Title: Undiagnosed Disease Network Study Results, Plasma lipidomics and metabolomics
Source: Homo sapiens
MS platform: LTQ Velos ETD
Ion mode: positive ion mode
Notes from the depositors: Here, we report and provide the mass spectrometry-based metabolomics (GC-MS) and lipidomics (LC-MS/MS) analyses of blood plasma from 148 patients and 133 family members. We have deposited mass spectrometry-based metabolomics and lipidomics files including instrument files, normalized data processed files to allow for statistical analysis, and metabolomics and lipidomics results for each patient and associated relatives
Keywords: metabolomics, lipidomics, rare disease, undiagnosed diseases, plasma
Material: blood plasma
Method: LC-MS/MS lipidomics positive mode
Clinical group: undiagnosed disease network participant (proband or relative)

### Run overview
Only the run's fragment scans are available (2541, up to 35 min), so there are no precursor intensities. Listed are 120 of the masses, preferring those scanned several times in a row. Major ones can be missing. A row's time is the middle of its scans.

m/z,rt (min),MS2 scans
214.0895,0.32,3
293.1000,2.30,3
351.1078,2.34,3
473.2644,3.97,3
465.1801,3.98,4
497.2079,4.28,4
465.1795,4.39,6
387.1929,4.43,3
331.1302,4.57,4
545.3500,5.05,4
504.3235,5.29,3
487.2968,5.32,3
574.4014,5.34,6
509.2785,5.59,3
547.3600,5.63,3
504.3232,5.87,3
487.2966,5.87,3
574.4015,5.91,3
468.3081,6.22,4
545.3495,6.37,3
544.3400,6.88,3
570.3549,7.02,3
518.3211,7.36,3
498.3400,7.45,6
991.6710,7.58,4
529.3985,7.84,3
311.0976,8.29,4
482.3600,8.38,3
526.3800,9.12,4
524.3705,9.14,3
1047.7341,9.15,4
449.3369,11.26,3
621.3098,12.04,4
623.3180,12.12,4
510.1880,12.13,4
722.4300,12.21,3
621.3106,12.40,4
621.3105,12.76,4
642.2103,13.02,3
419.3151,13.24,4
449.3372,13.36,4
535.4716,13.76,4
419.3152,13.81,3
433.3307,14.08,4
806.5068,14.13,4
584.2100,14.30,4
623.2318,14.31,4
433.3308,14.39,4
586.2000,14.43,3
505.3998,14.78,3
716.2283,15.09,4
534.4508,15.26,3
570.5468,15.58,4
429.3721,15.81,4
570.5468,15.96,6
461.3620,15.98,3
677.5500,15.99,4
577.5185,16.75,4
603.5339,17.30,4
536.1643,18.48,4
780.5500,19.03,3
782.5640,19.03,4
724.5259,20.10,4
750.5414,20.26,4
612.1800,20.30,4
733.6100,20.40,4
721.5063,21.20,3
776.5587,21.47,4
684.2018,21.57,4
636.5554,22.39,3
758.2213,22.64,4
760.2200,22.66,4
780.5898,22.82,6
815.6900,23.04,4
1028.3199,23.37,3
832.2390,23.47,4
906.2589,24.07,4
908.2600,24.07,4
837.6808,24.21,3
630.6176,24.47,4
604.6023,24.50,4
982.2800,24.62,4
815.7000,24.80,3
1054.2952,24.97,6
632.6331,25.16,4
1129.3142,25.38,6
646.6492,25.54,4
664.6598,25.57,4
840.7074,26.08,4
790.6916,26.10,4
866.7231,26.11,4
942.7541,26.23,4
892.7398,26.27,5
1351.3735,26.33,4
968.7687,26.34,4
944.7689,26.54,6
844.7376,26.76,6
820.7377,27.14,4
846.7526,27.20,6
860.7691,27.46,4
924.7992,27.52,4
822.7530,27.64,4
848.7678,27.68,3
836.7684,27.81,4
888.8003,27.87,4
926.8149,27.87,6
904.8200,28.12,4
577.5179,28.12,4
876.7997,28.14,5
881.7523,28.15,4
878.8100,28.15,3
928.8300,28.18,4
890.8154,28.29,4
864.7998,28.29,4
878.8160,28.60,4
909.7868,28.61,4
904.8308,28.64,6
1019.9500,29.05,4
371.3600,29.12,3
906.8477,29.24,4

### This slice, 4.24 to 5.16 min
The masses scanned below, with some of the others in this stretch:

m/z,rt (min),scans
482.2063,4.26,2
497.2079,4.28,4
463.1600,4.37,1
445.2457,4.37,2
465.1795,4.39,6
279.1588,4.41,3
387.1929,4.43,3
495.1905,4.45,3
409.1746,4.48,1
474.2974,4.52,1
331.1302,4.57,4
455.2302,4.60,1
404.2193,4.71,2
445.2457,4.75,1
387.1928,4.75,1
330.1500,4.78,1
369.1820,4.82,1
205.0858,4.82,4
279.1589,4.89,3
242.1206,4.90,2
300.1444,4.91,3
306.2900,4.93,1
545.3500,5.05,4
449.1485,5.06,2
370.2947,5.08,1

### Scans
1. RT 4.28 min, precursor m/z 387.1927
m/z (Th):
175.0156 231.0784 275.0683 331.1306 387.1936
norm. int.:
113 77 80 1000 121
Precursor loses C4H8 to 331.1306. Tentative formulas, best first: C19H32O6P+ 0.56; C24H28NaO3+ 0.09. If C19H32O6P+: peaks explained: 331.1306 C15H24O6P+, 275.0683 C11H16O6P+, 175.0156 C6H8O4P+. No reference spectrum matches.

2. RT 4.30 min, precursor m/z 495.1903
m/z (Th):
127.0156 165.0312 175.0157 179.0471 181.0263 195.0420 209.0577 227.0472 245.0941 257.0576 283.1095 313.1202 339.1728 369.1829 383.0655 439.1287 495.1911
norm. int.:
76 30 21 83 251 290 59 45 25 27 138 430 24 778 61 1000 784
Precursor loses C4H8 to 439.1287. Tentative formulas, best first: C21H37O9P2+ 0.83. The first would be C21H36O9P2 as [M+H]+. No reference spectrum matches.

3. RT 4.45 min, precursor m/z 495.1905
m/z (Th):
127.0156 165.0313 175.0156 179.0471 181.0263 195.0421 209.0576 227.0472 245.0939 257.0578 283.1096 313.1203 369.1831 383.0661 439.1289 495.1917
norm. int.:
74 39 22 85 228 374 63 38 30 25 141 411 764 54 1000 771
Precursor loses C4H8 to 439.1289. Tentative formulas, best first: C21H37O9P2+ 0.82. The first would be C21H36O9P2 as [M+H]+. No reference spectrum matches.

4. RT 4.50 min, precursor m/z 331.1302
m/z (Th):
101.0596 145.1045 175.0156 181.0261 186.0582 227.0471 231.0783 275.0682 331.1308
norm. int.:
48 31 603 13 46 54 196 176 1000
Precursor loses C4H8 to 275.0682. Best ion formula, uncertain: C15H24O6P+.
Possible structures for C15H23O6P [M+H]+ (probability):
  CCCCOP(=O)(OCC1(CO)COC1)Oc1ccccc1 (in silico) 0.15
  none of these 0.85

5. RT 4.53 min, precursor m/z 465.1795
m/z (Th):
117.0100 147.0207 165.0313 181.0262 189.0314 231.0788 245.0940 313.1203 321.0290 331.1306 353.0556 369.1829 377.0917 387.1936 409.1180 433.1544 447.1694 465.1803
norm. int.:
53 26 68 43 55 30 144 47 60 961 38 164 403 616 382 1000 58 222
Precursor loses CH4O to 433.1544, C4H8 to 409.1180. Tentative formulas, best first: C20H35O8P2+ 0.65. The first would be C20H34O8P2 as [M+H]+. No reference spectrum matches.

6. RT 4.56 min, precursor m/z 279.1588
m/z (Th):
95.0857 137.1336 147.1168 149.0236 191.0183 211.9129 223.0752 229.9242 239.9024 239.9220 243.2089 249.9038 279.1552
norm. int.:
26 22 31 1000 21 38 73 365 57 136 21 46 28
Tentatively Dibutyl phthalate, CCCCOC(=O)c1ccccc1C(=O)OCCCC or a related isomer (C16H22O4, [M+H]+).

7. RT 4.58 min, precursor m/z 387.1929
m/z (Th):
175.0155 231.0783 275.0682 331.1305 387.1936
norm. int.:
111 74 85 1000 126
Precursor loses C4H8 to 331.1305. Best ion formula, uncertain: C22H23N6O+. Possibly formed in the source.

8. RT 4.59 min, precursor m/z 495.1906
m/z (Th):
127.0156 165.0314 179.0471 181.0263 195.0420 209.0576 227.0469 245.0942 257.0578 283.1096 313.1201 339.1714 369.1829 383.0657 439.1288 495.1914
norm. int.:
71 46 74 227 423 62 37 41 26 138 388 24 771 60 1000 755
Precursor loses C4H8 to 439.1288. Tentative formulas, best first: C21H37O9P2+ 0.79. The first would be C21H36O9P2 as [M+H]+. If C21H37O9P2+: fragments: 439.1288 C17H29O9P2+, 369.1829 C19H30O5P+, 313.1201 C15H22O5P+, 195.0420 C6H12O5P+. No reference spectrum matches.

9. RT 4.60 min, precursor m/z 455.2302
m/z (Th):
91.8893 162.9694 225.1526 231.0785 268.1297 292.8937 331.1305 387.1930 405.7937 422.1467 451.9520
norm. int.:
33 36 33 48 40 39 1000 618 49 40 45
C25H27N8O+; most likely C25H26N8O as [M+H]+. No structure assigned. This scan alone may not settle the call.

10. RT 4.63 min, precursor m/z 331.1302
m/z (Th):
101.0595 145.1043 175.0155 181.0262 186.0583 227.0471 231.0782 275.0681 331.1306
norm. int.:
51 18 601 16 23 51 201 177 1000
Precursor loses C4H8 to 275.0681. Assigned product ions: 275.0681 C11H16O6P+, 231.0782 C10H16O4P+, 227.0471 C10H12O4P+, 175.0155 C6H8O4P+. Best ion formula, uncertain: C15H24O6P+.
Possible structures for C15H23O6P [M+H]+ (probability):
  CCCCOP(=O)(OCC1(CO)COC1)Oc1ccccc1 (in silico) 0.15
  none of these 0.85

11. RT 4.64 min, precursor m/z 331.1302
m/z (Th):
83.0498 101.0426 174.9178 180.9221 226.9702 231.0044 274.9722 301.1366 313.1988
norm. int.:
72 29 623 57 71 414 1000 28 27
Best ion formula, uncertain: C18H15N6O+. Possibly formed in the source. Some main peaks are unassigned, so the spectrum may be mixed.

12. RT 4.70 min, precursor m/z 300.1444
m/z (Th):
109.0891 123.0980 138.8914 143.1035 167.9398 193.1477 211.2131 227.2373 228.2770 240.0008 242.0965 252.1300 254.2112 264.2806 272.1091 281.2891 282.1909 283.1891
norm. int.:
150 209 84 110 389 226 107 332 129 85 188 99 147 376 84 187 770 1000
No formula scored well. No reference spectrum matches.

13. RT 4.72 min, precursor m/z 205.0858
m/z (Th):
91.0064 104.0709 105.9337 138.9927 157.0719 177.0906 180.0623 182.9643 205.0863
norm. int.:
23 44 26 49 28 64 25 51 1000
Precursor loses CO to 177.0906. Best ion formula, uncertain: C12H13O3+.

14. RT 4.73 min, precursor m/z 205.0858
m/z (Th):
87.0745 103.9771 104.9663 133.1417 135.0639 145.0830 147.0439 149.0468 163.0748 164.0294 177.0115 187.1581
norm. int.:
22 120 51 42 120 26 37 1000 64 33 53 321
Reads as siloxane background ion.

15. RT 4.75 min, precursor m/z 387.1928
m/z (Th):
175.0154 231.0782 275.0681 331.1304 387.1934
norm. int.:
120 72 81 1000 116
Precursor loses C4H8 to 331.1304. Tentative formulas, best first: C19H32O6P+ 0.52. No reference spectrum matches.

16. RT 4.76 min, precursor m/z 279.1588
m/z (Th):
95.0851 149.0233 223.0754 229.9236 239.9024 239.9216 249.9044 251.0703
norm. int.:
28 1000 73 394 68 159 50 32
Tentatively Dibutyl phthalate, CCCCOC(=O)c1ccccc1C(=O)OCCCC or a related isomer (C16H22O4, [M+H]+).

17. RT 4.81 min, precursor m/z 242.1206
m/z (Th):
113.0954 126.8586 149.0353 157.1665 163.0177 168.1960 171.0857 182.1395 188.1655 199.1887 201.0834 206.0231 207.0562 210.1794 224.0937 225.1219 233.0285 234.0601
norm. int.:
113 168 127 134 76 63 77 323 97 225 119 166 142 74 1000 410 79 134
Best ion formula, uncertain: C12H20NO2S+. This scan alone may not settle the call. Some main peaks are unassigned, so the spectrum may be mixed.

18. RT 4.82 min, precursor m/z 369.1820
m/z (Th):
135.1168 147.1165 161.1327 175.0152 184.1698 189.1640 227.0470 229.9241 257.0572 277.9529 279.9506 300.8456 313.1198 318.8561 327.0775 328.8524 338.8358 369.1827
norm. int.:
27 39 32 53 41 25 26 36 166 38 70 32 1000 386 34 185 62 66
Precursor loses C4H8 to 313.1198. Best ion formula, uncertain: C21H25N2O4+. This scan alone may not settle the call.

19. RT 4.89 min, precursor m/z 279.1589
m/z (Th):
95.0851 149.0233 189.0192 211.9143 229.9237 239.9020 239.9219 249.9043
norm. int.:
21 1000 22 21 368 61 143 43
Tentatively Dibutyl phthalate, CCCCOC(=O)c1ccccc1C(=O)OCCCC or a related isomer (C16H22O4, [M+H]+).

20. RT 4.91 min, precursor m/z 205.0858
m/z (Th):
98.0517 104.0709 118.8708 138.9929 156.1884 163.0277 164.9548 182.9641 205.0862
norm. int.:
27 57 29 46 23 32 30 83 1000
Best ion formula, uncertain: C12H13O3+. This scan alone may not settle the call.

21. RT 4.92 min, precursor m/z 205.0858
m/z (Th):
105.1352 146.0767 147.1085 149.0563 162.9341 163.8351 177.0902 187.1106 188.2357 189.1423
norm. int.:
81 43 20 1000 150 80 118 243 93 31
Precursor loses CO to 177.0902. Best ion formula, uncertain: C12H13O3+. This scan alone may not settle the call. Some main peaks are unassigned, so the spectrum may be mixed.

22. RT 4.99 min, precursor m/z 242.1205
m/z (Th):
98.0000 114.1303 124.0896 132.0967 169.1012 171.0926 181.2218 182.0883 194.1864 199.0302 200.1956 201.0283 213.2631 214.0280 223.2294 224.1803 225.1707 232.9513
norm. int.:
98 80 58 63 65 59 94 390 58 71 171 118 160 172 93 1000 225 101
Best ion formula, uncertain: C12H20NO2S+. This scan alone may not settle the call. Some main peaks are unassigned, so the spectrum may be mixed.

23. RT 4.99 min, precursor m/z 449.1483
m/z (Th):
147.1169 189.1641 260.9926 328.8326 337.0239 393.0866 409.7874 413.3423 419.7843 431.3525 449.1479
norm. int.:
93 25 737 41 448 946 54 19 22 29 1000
Precursor loses C4H8 to 393.0866. By mass alone: 147.1169 C11H15+. Tentative formulas, best first: C20H25N4O6S+ 0.43; C19H31O8P2+ 0.39. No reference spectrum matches.

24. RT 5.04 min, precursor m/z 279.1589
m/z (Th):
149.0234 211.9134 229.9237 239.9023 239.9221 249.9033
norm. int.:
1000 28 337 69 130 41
Tentatively Dibutyl phthalate, CCCCOC(=O)c1ccccc1C(=O)OCCCC or a related isomer (C16H22O4, [M+H]+).

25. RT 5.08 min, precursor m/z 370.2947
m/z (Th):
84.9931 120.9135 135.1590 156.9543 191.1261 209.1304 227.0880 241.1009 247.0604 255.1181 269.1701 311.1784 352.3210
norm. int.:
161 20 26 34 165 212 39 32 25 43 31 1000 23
The ion is C21H40NO4+. This scan alone may not settle the call. Some main peaks are unassigned, so the spectrum may be mixed.

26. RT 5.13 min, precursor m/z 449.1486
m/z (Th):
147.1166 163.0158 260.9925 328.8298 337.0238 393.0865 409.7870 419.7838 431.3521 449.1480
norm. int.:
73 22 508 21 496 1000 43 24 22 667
Precursor loses C4H8 to 393.0865. By mass alone: 147.1166 C11H15+. Tentative formulas, best first: C19H31O8P2+ 0.39; C24H27NaO5P+ 0.17. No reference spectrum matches.

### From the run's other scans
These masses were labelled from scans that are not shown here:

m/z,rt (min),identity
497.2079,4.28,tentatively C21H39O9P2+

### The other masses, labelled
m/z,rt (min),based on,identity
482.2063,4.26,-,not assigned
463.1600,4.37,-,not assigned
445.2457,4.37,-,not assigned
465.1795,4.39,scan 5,not assigned
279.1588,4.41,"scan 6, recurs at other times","tentatively Dibutyl phthalate or an isomer, C16H22O4 [M+H]+, usually a lab contaminant (perhaps background, or a peak's tail)"
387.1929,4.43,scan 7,tentatively C22H23N6O+
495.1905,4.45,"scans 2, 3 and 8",not assigned
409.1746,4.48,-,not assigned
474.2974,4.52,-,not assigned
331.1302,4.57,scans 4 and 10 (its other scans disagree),tentatively C15H24O6P+
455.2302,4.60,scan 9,probably C25H26N8O [M+H]+
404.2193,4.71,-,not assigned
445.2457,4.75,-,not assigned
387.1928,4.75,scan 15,not assigned
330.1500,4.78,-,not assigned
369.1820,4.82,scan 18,tentatively C21H25N2O4+
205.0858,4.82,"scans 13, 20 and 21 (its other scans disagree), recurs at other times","tentatively C12H13O3+ (perhaps background, or a peak's tail)"
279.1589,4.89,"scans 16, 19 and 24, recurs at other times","tentatively Dibutyl phthalate or an isomer, C16H22O4 [M+H]+, usually a lab contaminant (perhaps background, or a peak's tail)"
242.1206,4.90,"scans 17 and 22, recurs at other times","tentatively C12H20NO2S+ (the spectrum may be mixed) (perhaps background, or a peak's tail)"
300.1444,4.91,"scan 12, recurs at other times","not assigned (perhaps background, or a peak's tail)"
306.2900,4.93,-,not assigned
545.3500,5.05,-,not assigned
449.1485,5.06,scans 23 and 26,not assigned
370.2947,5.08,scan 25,probably C21H40NO4+ (the spectrum may be mixed)